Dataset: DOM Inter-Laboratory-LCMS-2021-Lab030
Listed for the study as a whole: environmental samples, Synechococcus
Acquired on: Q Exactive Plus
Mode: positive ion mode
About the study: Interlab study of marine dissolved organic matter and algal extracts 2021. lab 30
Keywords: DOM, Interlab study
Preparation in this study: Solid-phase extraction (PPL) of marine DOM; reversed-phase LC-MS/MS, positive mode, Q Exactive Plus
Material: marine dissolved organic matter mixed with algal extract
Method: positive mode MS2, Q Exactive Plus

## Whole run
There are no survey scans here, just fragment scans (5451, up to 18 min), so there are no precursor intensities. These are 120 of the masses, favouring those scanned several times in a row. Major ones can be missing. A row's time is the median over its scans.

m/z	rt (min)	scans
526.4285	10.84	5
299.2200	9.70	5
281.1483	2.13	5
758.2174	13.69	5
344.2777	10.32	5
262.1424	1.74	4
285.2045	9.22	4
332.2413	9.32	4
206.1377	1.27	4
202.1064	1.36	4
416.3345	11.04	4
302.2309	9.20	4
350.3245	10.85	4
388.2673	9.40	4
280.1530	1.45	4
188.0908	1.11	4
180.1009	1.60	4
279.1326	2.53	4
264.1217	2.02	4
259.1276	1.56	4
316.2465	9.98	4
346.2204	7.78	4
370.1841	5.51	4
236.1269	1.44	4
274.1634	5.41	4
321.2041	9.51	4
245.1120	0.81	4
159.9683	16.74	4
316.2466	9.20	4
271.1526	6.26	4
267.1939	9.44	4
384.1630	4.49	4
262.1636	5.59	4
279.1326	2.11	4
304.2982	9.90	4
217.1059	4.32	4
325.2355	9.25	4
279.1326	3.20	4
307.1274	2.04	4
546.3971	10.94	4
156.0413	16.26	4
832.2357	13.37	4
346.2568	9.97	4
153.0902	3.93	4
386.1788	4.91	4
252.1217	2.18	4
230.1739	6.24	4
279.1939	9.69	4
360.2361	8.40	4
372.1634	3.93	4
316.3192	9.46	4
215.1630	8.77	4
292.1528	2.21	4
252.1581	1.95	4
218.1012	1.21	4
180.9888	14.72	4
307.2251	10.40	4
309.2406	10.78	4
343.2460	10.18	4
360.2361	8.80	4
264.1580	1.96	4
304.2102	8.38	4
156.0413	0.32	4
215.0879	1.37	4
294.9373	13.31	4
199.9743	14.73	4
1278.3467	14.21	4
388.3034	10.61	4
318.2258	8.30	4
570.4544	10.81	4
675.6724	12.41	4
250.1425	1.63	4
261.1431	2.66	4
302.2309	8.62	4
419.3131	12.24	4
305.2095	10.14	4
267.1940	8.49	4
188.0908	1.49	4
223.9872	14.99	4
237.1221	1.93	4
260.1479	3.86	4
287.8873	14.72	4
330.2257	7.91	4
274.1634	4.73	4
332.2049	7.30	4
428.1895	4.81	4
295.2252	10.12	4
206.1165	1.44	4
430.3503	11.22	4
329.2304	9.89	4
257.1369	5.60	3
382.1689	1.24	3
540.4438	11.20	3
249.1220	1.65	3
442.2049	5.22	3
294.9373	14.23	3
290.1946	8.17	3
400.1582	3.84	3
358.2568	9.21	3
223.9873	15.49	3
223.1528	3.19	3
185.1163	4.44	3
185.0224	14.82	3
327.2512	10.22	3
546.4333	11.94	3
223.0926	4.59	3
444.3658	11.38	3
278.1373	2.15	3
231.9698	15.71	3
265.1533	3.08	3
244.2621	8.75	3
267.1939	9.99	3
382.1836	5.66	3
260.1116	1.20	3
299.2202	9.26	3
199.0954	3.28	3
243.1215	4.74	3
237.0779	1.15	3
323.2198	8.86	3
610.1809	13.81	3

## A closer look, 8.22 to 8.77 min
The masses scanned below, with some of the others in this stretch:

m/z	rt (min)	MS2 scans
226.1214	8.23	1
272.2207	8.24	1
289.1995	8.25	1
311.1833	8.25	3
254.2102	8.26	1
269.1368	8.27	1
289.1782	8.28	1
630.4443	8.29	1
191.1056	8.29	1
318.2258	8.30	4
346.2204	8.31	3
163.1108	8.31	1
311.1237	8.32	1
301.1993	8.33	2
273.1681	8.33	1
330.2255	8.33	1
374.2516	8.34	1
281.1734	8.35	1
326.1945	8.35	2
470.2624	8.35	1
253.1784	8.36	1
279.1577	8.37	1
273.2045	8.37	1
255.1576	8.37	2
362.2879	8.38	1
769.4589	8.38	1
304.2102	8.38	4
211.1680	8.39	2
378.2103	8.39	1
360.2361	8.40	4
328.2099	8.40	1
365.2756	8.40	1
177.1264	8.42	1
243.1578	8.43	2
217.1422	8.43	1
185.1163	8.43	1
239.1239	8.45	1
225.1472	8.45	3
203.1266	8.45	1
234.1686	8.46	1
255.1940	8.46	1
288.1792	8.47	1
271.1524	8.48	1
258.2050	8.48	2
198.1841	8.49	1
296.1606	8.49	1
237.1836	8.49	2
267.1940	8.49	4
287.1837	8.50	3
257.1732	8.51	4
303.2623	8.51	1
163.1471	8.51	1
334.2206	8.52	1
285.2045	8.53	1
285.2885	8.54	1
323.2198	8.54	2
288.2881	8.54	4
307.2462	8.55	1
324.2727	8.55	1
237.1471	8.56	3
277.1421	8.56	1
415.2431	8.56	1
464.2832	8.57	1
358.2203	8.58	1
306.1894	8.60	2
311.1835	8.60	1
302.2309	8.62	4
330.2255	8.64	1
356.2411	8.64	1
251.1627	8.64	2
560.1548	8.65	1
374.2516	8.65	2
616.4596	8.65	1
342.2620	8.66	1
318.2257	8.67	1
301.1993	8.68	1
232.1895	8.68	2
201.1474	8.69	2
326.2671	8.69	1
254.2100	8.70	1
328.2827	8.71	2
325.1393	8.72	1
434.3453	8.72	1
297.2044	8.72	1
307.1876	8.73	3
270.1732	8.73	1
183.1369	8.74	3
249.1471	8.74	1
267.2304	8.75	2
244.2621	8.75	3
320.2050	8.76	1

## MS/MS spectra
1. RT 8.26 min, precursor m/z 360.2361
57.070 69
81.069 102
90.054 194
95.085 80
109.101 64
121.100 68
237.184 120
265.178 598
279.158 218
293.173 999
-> Ion C18H34NO6+, likely [M+NH4]+ of C18H30O6; structure open. Estimated probability 0.86.
Fragment ions:
  293.173: C17H25O4+
  279.158: C16H23O4+
  265.178: C16H25O3+
  237.184: C15H25O2+ loss of C3H9NO4
  109.101: C8H13+
  95.085: C7H11+
  81.069: C6H9+
  57.070: C4H9+

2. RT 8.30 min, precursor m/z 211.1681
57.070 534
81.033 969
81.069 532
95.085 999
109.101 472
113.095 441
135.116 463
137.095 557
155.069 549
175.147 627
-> Ion formula C13H23O2+; adduct and structure open. A better scan would help confirm this. Estimated probability 0.98.
Fragment ions:
  175.147: C13H19+ loss of 2 H2O
  137.095: C9H13O+ loss of C4H10O
  135.116: C10H15+ loss of C3H8O2
  113.095: C7H13O+ loss of C6H10O
  109.101: C8H13+ loss of C5H10O2
  95.085: C7H11+ loss of C6H12O2
  81.069: C6H9+ loss of C7H14O2
  81.033: C5H5O+ loss of C8H18O
  57.070: C4H9+ loss of C9H14O2

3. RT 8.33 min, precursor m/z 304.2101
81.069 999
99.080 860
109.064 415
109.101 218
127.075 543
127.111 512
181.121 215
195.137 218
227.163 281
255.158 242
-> Ion formula C15H30NO5+; adduct and structure open. Estimated probability 0.91.
Fragment ions:
  255.158: C14H23O4+
  227.163: C13H23O3+ loss of C2H7NO2
  195.137: C12H19O2+
  127.111: C8H15O+ loss of C7H15NO4
  127.075: C7H11O2+ loss of C8H19NO3
  109.101: C8H13+ loss of C7H17NO5
  109.064: C7H9O+
  99.080: C6H11O+
  81.069: C6H9+

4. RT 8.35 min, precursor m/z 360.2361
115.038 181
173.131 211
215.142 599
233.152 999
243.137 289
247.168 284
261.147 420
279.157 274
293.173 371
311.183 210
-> Ion C18H34NO6+, likely [M+NH4]+ of C18H30O6; structure open. Estimated probability 0.97.
Fragment ions:
  311.183: C17H27O5+
  293.173: C17H25O4+
  279.157: C16H23O4+
  261.147: C16H21O3+
  247.168: C16H23O2+
  243.137: C16H19O2+
  233.152: C15H21O2+
  215.142: C15H19O+
  173.131: C13H17+
  115.038: C5H7O3+

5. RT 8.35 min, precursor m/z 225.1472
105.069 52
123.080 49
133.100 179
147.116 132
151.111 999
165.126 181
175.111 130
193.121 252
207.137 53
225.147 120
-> Ion formula C13H21O3+; adduct and structure open. Estimated probability 1.00.
Fragment ions:
  225.147: C13H21O3+ (precursor)
  207.137: C13H19O2+ loss of H2O
  193.121: C12H17O2+ loss of CH4O
  175.111: C12H15O+
  165.126: C11H17O+ loss of C2H4O2
  151.111: C10H15O+ loss of C3H6O2
  147.116: C11H15+ loss of C2H6O3
  133.100: C10H13+ loss of C3H8O3
  123.080: C8H11O+ loss of C5H10O2
  105.069: C8H9+ loss of C5H12O3

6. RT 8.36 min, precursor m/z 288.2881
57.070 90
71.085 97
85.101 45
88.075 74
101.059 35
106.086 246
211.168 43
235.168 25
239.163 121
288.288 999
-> Ion formula C17H38NO2+; adduct and structure open. Estimated probability 0.99.
Fragment ions:
  288.288: C17H38NO2+ (precursor)
  101.059: C5H9O2+
  85.101: C6H13+
  71.085: C5H11+
  57.070: C4H9+

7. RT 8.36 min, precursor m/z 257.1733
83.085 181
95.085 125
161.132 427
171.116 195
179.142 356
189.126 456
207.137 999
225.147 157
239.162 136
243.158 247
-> Ion C14H25O4+, likely [M+H]+ of C14H24O4; structure open. Estimated probability 0.97.
Fragment ions:
  243.158: C13H23O4+ loss of CH2
  239.162: C14H23O3+ loss of H2O
  225.147: C13H21O3+ loss of CH4O
  207.137: C13H19O2+
  189.126: C13H17O+
  179.142: C12H19O+ loss of C2H6O3
  171.116: C13H15+
  161.132: C12H17+
  95.085: C7H11+ loss of C7H14O4
  83.085: C6H11+ loss of C8H14O4

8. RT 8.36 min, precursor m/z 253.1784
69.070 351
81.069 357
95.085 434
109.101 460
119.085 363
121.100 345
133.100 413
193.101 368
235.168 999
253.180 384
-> Ion formula C15H25O3+; adduct and structure open. Estimated probability 1.00.
Fragment ions:
  253.180: C15H25O3+ (precursor)
  235.168: C15H23O2+ loss of H2O
  133.100: C10H13+ loss of C5H12O3
  119.085: C9H11+ loss of C6H14O3
  109.101: C8H13+ loss of C7H12O3
  95.085: C7H11+ loss of C8H14O3
  81.069: C6H9+ loss of C9H16O3
  69.070: C5H9+ loss of C10H16O3

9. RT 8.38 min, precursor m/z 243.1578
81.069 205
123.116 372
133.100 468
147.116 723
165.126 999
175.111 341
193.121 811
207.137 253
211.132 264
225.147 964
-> Ion formula C13H23O4+; adduct and structure open. Estimated probability 1.00.
Fragment ions:
  225.147: C13H21O3+ loss of H2O
  211.132: C12H19O3+ loss of CH4O
  207.137: C13H19O2+ loss of 2 H2O
  193.121: C12H17O2+
  175.111: C12H15O+
  165.126: C11H17O+ loss of C2H6O3
  147.116: C11H15+
  133.100: C10H13+
  123.116: C9H15+ loss of C4H8O4
  81.069: C6H9+ loss of C7H14O4

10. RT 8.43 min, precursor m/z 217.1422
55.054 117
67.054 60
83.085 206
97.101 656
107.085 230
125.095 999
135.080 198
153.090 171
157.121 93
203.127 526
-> [M+H]+ of C11H20O4, probably Dimethyl azelate, COC(=O)CCCCCCCC(=O)OC. Estimated probability 0.71.
Possible structures for C11H20O4 [M+H]+ (probability):
  Dimethyl azelate, COC(=O)CCCCCCCC(=O)OC: 0.71
  10-Methoxy-10-oxodecanoic acid, COC(=O)CCCCCCCCC(=O)O: 0.04
  not listed: 0.25
Fragment ions:
  203.127: C10H19O4+ loss of CH2
  157.121: C9H17O2+ loss of C2H4O2
  153.090: C9H13O2+
  135.080: C9H11O+
  125.095: C8H13O+ loss of C3H8O3
  107.085: C8H11+
  97.101: C7H13+ loss of C4H8O4
  83.085: C6H11+ loss of C5H10O4
  67.054: C5H7+ loss of C6H14O4
  55.054: C4H7+ loss of C7H14O4

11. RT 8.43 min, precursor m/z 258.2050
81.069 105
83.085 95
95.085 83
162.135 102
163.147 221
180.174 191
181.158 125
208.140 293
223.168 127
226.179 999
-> Ion C14H28NO3+, likely [M+H]+ of C14H27NO3; structure open. Estimated probability 0.87.
Fragment ions:
  226.179: C13H24NO2+ loss of CH4O
  223.168: C14H23O2+ loss of H2O + NH3
  181.158: C12H21O+ loss of C2H7NO2
  180.174: C12H22N+ loss of C2H6O3
  163.147: C12H19+
  95.085: C7H11+ loss of C7H17NO3
  83.085: C6H11+ loss of C8H17NO3
  81.069: C6H9+ loss of C8H19NO3

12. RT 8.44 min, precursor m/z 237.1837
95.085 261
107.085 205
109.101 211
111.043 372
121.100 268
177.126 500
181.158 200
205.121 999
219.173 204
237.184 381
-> Ion formula C15H25O2+; adduct and structure open. Estimated probability 1.00.
Fragment ions:
  237.184: C15H25O2+ (precursor)
  219.173: C15H23O+ loss of H2O
  181.158: C12H21O+ loss of C3H4O
  177.126: C12H17O+ loss of C3H8O
  111.043: C6H7O2+ loss of C9H18
  109.101: C8H13+ loss of C7H12O2
  107.085: C8H11+ loss of C7H14O2
  95.085: C7H11+ loss of C8H14O2

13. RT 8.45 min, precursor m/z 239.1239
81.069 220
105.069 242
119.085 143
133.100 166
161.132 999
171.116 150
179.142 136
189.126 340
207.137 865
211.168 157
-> Best ion formula, uncertain: C11H20NaO4+.

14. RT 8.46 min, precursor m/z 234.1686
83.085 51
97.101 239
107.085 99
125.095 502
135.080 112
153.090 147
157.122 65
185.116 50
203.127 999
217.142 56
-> Appears at about the same time as scan 10, and together they fit one molecule, C11H20O4, as [M+H]+ there and [M+NH4]+ here. [M+NH4]+ of C11H20O4; best candidate, uncertain: Dimethyl azelate, COC(=O)CCCCCCCC(=O)OC. Estimated probability 0.52.
Possible structures for C11H20O4 [M+NH4]+ (probability):
  Dimethyl azelate, COC(=O)CCCCCCCC(=O)OC: 0.52
  10-Methoxy-10-oxodecanoic acid, COC(=O)CCCCCCCCC(=O)O: 0.06
  not listed: 0.42
Fragment ions:
  217.142: C11H21O4+ loss of NH3
  203.127: C10H19O4+ loss of CH5N
  185.116: C10H17O3+
  157.122: C9H17O2+ loss of C2H7NO2
  153.090: C9H13O2+
  135.080: C9H11O+
  125.095: C8H13O+
  107.085: C8H11+
  97.101: C7H13+ loss of C4H11NO4
  83.085: C6H11+ loss of C5H13NO4

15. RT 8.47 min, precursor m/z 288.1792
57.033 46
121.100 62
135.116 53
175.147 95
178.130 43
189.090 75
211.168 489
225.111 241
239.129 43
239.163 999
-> Best ion formula, uncertain: C14H26NO5+.

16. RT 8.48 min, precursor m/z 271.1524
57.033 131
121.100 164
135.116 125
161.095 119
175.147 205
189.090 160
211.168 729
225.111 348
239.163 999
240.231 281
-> Ion C14H23O5+, likely [M+H]+ of C14H22O5; structure open. Estimated probability 0.89.
Fragment ions:
  225.111: C12H17O4+ loss of C2H6O
  189.090: C12H13O2+
  175.147: C13H19+ loss of CH4O5
  161.095: C11H13O+
  135.116: C10H15+ loss of C4H8O5
  57.033: C3H5O+

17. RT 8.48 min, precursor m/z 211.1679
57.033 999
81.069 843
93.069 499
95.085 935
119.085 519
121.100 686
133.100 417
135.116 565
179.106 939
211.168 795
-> Ion C13H23O2+, likely [M+H]+ of C13H22O2; structure open. Estimated probability 0.87.
Fragment ions:
  211.168: C13H23O2+ (precursor)
  135.116: C10H15+ loss of C3H8O2
  133.100: C10H13+
  95.085: C7H11+ loss of C6H12O2
  93.069: C7H9+ loss of C6H14O2
  81.069: C6H9+ loss of C7H14O2
  57.033: C3H5O+ loss of C10H18O

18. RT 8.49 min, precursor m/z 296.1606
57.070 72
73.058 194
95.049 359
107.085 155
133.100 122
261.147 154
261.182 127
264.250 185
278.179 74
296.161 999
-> Comes out with scan 11, and together they fit one molecule, C14H27NO3, as [M+H]+ there and [M+K]+ here. The ion is then C14H27KNO3+.
Fragment ions:
  296.161: C14H27KNO3+ (precursor)
  133.100: C10H13+
  107.085: C8H11+
  95.049: C6H7O+
  57.070: C4H9+

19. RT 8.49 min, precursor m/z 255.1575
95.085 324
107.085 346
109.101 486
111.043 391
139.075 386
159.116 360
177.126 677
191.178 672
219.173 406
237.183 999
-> Ion C14H23O4+, likely [M+H]+ of C14H22O4; structure open. Estimated probability 0.73.
Fragment ions:
  177.126: C12H17O+ loss of C2H6O3
  159.116: C12H15+
  139.075: C8H11O2+ loss of C6H12O2
  111.043: C6H7O2+ loss of C8H16O2
  109.101: C8H13+ loss of C6H10O4
  107.085: C8H11+ loss of C6H12O4
  95.085: C7H11+ loss of C7H12O4

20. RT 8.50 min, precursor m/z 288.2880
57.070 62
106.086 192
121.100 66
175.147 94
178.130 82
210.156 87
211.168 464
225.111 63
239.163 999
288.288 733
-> Ion C17H38NO2+, likely [M+NH4]+ of C17H34O2; structure open. Much of the strong signal is not assigned to this ion.

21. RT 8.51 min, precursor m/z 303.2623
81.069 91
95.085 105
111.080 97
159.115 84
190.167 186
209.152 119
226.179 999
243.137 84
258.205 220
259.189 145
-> Candidate ion formulas, none certain: C16H35N2O3+ 0.32. Neutral losses: C2H7N to 258.205. By mass alone: 95.085 C7H11+, 81.069 C6H9+.

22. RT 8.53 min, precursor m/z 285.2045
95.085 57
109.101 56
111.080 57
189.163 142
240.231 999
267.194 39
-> Ion C16H29O4+, likely [M+H]+ of C16H28O4; structure open. Much of the strong signal is not assigned to this ion.

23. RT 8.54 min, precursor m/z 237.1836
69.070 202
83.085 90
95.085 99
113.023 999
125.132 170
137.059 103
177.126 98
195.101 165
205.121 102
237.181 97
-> Ion formula C15H25O2+; adduct and structure open. Much of the strong signal is not assigned to this ion.

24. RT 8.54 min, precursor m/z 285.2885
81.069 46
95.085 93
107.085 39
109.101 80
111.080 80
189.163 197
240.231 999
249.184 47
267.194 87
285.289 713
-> [M+H]+ of C17H36N2O; probably N-[3-(Dimethylamino)propyl]dodecanamide, CCCCCCCCCCCC(=O)NCCCN(C)C or a near isomer. Estimated probability 0.72.
Fragment ions:
  285.289: C17H37N2O+ (precursor)
  240.231: C15H30NO+ loss of C2H7N
  111.080: C7H11O+
  109.101: C8H13+
  95.085: C7H11+
  81.069: C6H9+

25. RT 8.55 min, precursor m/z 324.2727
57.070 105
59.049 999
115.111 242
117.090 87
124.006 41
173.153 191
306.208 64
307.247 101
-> Ion C16H38NO5+, likely [M+NH4]+ of C16H34O5; structure open. Estimated probability 0.97.
Fragment ions:
  307.247: C16H35O5+ loss of NH3
  173.153: C10H21O2+
  117.090: C6H13O2+
  115.111: C7H15O+
  59.049: C3H7O+
  57.070: C4H9+

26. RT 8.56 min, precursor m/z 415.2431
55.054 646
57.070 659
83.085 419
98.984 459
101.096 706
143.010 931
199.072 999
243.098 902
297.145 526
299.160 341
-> Ion C18H40O8P+, likely [M+H]+ of C18H39O8P; structure open. Estimated probability 0.98. Class: Organic phosphoric acids and derivatives.
Possible structures for C18H39O8P [M+H]+ (probability):
  bis(2-butoxyethyl) 2-(3-hydroxybutoxy)ethyl phosphate, CCCCOCCOP(=O)(OCCOCCCC)OCCOCCC(C)O: 0.07
  bis(2-butoxyethyl) 2-(4-hydroxybutoxy)ethyl phosphate, CCCCOCCOP(=O)(OCCOCCCC)OCCOCCCCO: 0.04
  not listed: 0.89
Fragment ions:
  299.160: C12H28O6P+ loss of C6H12O2
  297.145: C12H26O6P+ loss of C6H14O2
  243.098: C8H20O6P+ loss of C10H20O2
  199.072: C6H16O5P+
  143.010: C2H8O5P+
  101.096: C6H13O+
  98.984: H4O4P+
  83.085: C6H11+
  57.070: C4H9+
  55.054: C4H7+

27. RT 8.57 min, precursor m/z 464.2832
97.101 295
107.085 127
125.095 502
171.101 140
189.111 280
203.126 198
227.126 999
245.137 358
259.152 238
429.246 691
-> Ion C22H42NO9+, likely [M+NH4]+ of C22H38O9; structure open. Estimated probability 1.00.
Possible structures for C22H38O9 [M+NH4]+ (probability):
  COC(=O)CCCCCCCC(=O)OCC(O)COC(=O)CCCCCCCC(=O)O (in silico): 0.05
  COC(=O)CCCCCCCC(=O)OC(CO)COC(=O)CCCCCCCC(=O)O (in silico): 0.04
  COC(=O)CCCCCCCC(=O)OCC(CO)OC(=O)CCCCCCCC(=O)O (in silico): 0.04
  not listed: 0.87
Fragment ions:
  429.246: C22H37O8+ loss of H2O + NH3
  259.152: C13H23O5+
  245.137: C12H21O5+
  227.126: C12H19O4+
  203.126: C10H19O4+
  189.111: C9H17O4+
  171.101: C9H15O3+
  125.095: C8H13O+
  107.085: C8H11+
  97.101: C7H13+

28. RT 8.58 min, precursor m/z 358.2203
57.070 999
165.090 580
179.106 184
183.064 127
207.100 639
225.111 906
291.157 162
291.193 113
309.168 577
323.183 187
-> Ion C18H32NO6+, likely [M+NH4]+ of C18H28O6; structure open. Estimated probability 0.96.
Fragment ions:
  323.183: C18H27O5+ loss of H2O + NH3
  309.168: C17H25O5+
  291.157: C17H23O4+
  225.111: C12H17O4+ loss of C6H15NO2
  183.064: C9H11O4+ loss of C9H21NO2
  179.106: C11H15O2+ loss of C7H17NO4
  165.090: C10H13O2+ loss of C8H19NO4
  57.070: C4H9+

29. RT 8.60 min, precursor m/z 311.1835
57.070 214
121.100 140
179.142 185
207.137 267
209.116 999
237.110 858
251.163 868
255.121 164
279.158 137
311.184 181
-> Ion formula C17H27O5+; adduct and structure open. Estimated probability 1.00.
Fragment ions:
  311.184: C17H27O5+ (precursor)
  279.158: C16H23O4+ loss of CH4O
  255.121: C13H19O5+ loss of C4H8
  251.163: C15H23O3+ loss of C2H4O2
  237.110: C13H17O4+ loss of C4H10O
  209.116: C12H17O3+ loss of C5H10O2
  207.137: C13H19O2+ loss of C4H8O3
  179.142: C12H19O+ loss of C5H8O4
  57.070: C4H9+

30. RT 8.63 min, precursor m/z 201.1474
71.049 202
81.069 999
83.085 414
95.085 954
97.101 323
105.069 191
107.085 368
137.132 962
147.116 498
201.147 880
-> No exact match. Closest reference: Brassylic acid, O=C(O)CCCCCCCCCCCC(=O)O ([M+H-H2O]+ 227.1642), shifted by -26.0157 (-C2H2). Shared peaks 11, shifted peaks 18. That gives C11H21O3+. The formula is firmer than the structure.
Fragment ions:
  201.147: C11H21O3+ (precursor)
  147.116: C11H15+ loss of 3 H2O
  137.132: C10H17+ loss of CH2O2 + H2O
  107.085: C8H11+
  105.069: C8H9+
  97.101: C7H13+ loss of C4H8O3
  95.085: C7H11+ loss of C4H10O3
  83.085: C6H11+ loss of C5H10O3
  81.069: C6H9+ loss of C5H12O3
  71.049: C4H7O+ loss of C7H14O2

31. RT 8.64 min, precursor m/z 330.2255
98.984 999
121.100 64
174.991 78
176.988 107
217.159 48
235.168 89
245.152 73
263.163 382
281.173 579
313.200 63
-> Ion C17H32NO5+, likely [M+NH4]+ of C17H28O5; structure open. Much of the strong signal is not assigned to this ion.

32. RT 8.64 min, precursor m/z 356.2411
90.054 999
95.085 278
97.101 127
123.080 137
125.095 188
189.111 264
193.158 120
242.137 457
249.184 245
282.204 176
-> Ion C19H34NO5+, likely [M+H]+ of C19H33NO5; structure open. Estimated probability 0.91.
Fragment ions:
  282.204: C16H28NO3+ loss of C3H6O2
  249.184: C16H25O2+ loss of C3H9NO3
  242.137: C12H20NO4+ loss of C7H14O
  193.158: C13H21O+ loss of C6H13NO4
  189.111: C9H17O4+ loss of C10H17NO
  125.095: C8H13O+
  123.080: C8H11O+
  97.101: C7H13+
  95.085: C7H11+
  90.054: C3H8NO2+

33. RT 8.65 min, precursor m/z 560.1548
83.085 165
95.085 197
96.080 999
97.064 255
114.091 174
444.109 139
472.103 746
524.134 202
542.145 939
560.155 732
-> Candidate ion formulas, none certain: C30H27ClN3O6+ 0.15; C18H35KNO16+ 0.10. Neutral losses: H2O to 542.145, 2 H2O to 524.134. By mass alone: 114.091 C6H12NO+, 97.064 C6H9O+, 96.080 C6H10N+, 95.085 C7H11+, 83.085 C6H11+.

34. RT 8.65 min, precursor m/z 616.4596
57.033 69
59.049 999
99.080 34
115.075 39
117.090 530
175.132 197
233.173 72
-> [M+NH4]+ of C30H62O11, probably PPG (10), CC(O)COC(C)COC(C)COC(C)COC(C)COC(C)COC(C)COC(C)COC(C)COC(C)CO. Estimated probability 0.81. Class: Organooxygen compounds.
Possible structures for C30H62O11 [M+NH4]+ (probability):
  PPG (10), CC(O)COC(C)COC(C)COC(C)COC(C)COC(C)COC(C)COC(C)COC(C)COC(C)CO: 0.81
  CC(O)COC(C)COC(C)COC(C)COC(C)COCC(C)OCC(C)OCC(C)OCC(C)OCC(C)O: 0.06
  not listed: 0.13
Fragment ions:
  233.173: C12H25O4+
  175.132: C9H19O3+
  117.090: C6H13O2+
  59.049: C3H7O+
  57.033: C3H5O+

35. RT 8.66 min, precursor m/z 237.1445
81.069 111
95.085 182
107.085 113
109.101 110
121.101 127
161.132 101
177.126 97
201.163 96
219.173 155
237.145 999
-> Best ion formula, uncertain: C12H22NaO3+. Estimated probability 0.79.
Fragment ions:
  237.145: C12H22NaO3+ (precursor)
  177.126: C12H17O+
  161.132: C12H17+
  109.101: C8H13+ loss of C4H9NaO3
  107.085: C8H11+
  95.085: C7H11+ loss of C5H11NaO3
  81.069: C6H9+ loss of C6H13NaO3

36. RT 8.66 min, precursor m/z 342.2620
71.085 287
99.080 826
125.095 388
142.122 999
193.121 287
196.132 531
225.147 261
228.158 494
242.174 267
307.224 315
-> Best ion formula, uncertain: C19H36NO4+. Estimated probability 0.89.
Fragment ions:
  307.224: C19H31O3+ loss of H2O + NH3
  242.174: C13H24NO3+ loss of C6H12O
  228.158: C12H22NO3+ loss of C7H14O
  225.147: C13H21O3+ loss of C6H15NO
  196.132: C11H18NO2+ loss of C8H18O2
  142.122: C8H16NO+
  125.095: C8H13O+
  99.080: C6H11O+
  71.085: C5H11+

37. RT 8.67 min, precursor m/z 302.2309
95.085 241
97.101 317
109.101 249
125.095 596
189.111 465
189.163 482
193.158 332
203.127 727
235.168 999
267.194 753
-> Ion formula C16H32NO4+; adduct and structure open. Estimated probability 1.00.
Fragment ions:
  267.194: C16H27O3+ loss of H2O + NH3
  235.168: C15H23O2+
  203.127: C10H19O4+ loss of C6H13N
  193.158: C13H21O+
  189.163: C14H21+
  189.111: C9H17O4+ loss of C7H15N
  125.095: C8H13O+ loss of C8H19NO3
  109.101: C8H13+ loss of C8H19NO4
  97.101: C7H13+
  95.085: C7H11+

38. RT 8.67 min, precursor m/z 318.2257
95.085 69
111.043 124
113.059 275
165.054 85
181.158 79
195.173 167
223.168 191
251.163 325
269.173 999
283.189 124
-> Ion formula C16H32NO5+; adduct and structure open. Estimated probability 1.00.
Fragment ions:
  283.189: C16H27O4+ loss of H2O + NH3
  269.173: C15H25O4+
  251.163: C15H23O3+
  223.168: C14H23O2+
  195.173: C13H23O+ loss of C3H9NO4
  181.158: C12H21O+ loss of C4H11NO4
  165.054: C9H9O3+
  113.059: C6H9O2+
  111.043: C6H7O2+
  95.085: C7H11+

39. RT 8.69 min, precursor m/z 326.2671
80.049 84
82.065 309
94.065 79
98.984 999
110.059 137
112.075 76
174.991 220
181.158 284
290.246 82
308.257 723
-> Ion C19H36NO3+, likely [M+H]+ of C19H35NO3; structure open. Estimated probability 0.82.
Fragment ions:
  308.257: C19H34NO2+ loss of H2O
  290.246: C19H32NO+ loss of 2 H2O
  181.158: C12H21O+ loss of C7H15NO2
  112.075: C6H10NO+
  110.059: C6H8NO+
  94.065: C6H8N+
  82.065: C5H8N+
  80.049: C5H6N+

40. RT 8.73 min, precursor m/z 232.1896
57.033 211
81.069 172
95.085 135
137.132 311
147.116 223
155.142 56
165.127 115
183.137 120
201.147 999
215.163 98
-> Ion formula C12H26NO3+; adduct and structure open. Estimated probability 1.00.
Fragment ions:
  215.163: C12H23O3+ loss of NH3
  201.147: C11H21O3+ loss of CH5N
  183.137: C11H19O2+
  165.127: C11H17O+
  155.142: C10H19O+ loss of C2H7NO2
  147.116: C11H15+
  137.132: C10H17+
  95.085: C7H11+
  81.069: C6H9+
  57.033: C3H5O+ loss of C9H21NO2

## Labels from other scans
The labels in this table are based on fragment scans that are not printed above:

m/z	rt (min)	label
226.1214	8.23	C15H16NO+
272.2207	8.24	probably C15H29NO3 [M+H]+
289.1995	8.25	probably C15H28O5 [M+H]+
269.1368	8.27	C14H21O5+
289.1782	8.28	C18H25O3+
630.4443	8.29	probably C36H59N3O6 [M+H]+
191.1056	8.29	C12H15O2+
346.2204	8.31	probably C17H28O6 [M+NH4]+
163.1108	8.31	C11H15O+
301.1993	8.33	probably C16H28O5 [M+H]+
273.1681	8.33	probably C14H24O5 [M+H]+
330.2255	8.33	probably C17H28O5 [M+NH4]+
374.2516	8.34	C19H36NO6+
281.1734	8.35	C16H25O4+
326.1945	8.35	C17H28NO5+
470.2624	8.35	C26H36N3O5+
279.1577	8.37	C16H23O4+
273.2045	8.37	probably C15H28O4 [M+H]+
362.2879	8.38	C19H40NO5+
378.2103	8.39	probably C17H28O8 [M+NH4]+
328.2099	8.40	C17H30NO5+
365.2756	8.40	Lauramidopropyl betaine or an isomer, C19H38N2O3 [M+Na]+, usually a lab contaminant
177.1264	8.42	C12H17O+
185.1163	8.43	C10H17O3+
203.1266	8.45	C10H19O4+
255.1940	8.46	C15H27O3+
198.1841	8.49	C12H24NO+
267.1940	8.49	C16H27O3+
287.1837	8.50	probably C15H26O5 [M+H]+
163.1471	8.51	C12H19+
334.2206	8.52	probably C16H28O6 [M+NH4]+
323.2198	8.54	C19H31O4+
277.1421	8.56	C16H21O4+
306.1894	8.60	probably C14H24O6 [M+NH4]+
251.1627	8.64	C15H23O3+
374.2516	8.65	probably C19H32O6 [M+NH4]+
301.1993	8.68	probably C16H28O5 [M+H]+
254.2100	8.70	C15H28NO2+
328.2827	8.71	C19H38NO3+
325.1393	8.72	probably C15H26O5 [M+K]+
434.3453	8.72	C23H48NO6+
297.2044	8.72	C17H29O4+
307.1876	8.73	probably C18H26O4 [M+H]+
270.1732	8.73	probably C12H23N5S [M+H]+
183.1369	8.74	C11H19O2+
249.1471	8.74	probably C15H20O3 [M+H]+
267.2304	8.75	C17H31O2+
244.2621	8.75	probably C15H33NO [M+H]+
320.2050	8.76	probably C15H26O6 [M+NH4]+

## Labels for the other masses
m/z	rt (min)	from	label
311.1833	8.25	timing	probably [M+H-H2O]+ of the molecule that gives 346.2204 (C17H28O6)
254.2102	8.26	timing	probably [M+H-H2O]+ of the molecule that gives 272.2207 (C15H29NO3)
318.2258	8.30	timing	probably [M+NH4]+ of the molecule that gives 301.1993 (C16H28O5)
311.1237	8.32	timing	probably [M+K]+ of the molecule that gives 273.1681 (C14H24O5)
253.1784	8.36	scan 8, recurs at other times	C15H25O3+ (perhaps background, or a peak's tail)
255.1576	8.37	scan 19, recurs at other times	probably C14H22O4 [M+H]+ (perhaps background, or a peak's tail)
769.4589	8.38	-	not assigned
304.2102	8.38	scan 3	C15H30NO5+
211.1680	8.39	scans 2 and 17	probably C13H22O2 [M+H]+
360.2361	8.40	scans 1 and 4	probably C18H30O6 [M+NH4]+
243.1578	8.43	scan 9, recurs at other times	C13H23O4+ (perhaps background, or a peak's tail)
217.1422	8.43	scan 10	likely Dimethyl azelate, C11H20O4 [M+H]+
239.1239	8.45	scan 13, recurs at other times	tentatively C11H20NaO4+ (perhaps background, or a peak's tail)
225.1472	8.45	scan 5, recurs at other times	C13H21O3+ (perhaps background, or a peak's tail)
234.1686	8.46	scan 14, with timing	probably [M+NH4]+ of the molecule that gives 217.1422 (likely Dimethyl azelate)
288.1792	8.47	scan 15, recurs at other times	tentatively C14H26NO5+ (perhaps background, or a peak's tail)
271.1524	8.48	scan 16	probably C14H22O5 [M+H]+
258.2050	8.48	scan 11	probably C14H27NO3 [M+H]+
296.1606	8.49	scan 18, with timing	probably [M+K]+ of the molecule that gives 258.2050 (C14H27NO3)
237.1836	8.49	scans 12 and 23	C15H25O2+
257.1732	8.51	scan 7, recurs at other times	probably C14H24O4 [M+H]+ (perhaps background, or a peak's tail)
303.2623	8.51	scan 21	not assigned
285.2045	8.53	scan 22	probably C16H28O4 [M+H]+ (the spectrum may be mixed)
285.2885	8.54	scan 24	likely N-[3-(Dimethylamino)propyl]dodecanamide or an isomer, C17H36N2O [M+H]+, usually a lab contaminant
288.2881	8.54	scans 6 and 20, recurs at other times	probably C17H34O2 [M+NH4]+ (the spectrum may be mixed) (perhaps background, or a peak's tail)
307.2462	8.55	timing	probably [M+H]+ of the molecule that gives 324.2727 (C16H34O5)
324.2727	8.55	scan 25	probably C16H34O5 [M+NH4]+
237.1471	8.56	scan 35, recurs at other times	tentatively C12H22NaO3+ (perhaps background, or a peak's tail)
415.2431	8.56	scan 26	probably C18H39O8P [M+H]+
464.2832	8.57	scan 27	probably C22H38O9 [M+NH4]+
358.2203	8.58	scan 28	probably C18H28O6 [M+NH4]+
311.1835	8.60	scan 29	C17H27O5+
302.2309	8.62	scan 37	C16H32NO4+
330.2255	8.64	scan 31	probably C17H28O5 [M+NH4]+ (the spectrum may be mixed)
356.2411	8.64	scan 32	probably C19H33NO5 [M+H]+
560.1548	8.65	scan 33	not assigned
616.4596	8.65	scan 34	likely PPG (10), C30H62O11 [M+NH4]+, usually a lab contaminant
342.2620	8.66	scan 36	tentatively C19H36NO4+
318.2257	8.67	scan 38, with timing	probably [M+NH4]+ of the molecule that gives 301.1993 (C16H28O5)
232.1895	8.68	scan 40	C12H26NO3+
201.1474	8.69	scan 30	C11H21O3+
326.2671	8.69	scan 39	probably C19H35NO3 [M+H]+

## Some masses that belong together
- At 8.24 min, 2 masses probably come from one molecule, C15H29NO3: 272.2207 [M+H]+ and 254.2102 [M+H-H2O]+.
- At 8.31 min, 2 masses probably come from one molecule, C17H28O6: 346.2204 [M+NH4]+ and 311.1833 [M+H-H2O]+.
- At 8.33 min, 2 masses probably come from one molecule, C16H28O5: 301.1993 [M+H]+ and 318.2258 [M+NH4]+.
- At 8.33 min, 2 masses probably come from one molecule, C14H24O5: 273.1681 [M+H]+ and 311.1237 [M+K]+.
- At 8.43 min, 2 masses probably come from one molecule, likely Dimethyl azelate (C11H20O4): 217.1422 [M+H]+ and 234.1686 [M+NH4]+.
- At 8.48 min, 2 masses probably come from one molecule, C14H27NO3: 258.2050 [M+H]+ and 296.1606 [M+K]+.
- At 8.55 min, 2 masses probably come from one molecule, C16H34O5: 324.2727 [M+NH4]+ and 307.2462 [M+H]+.
- At 8.68 min, 2 masses probably come from one molecule, C16H28O5: 301.1993 [M+H]+ and 318.2257 [M+NH4]+.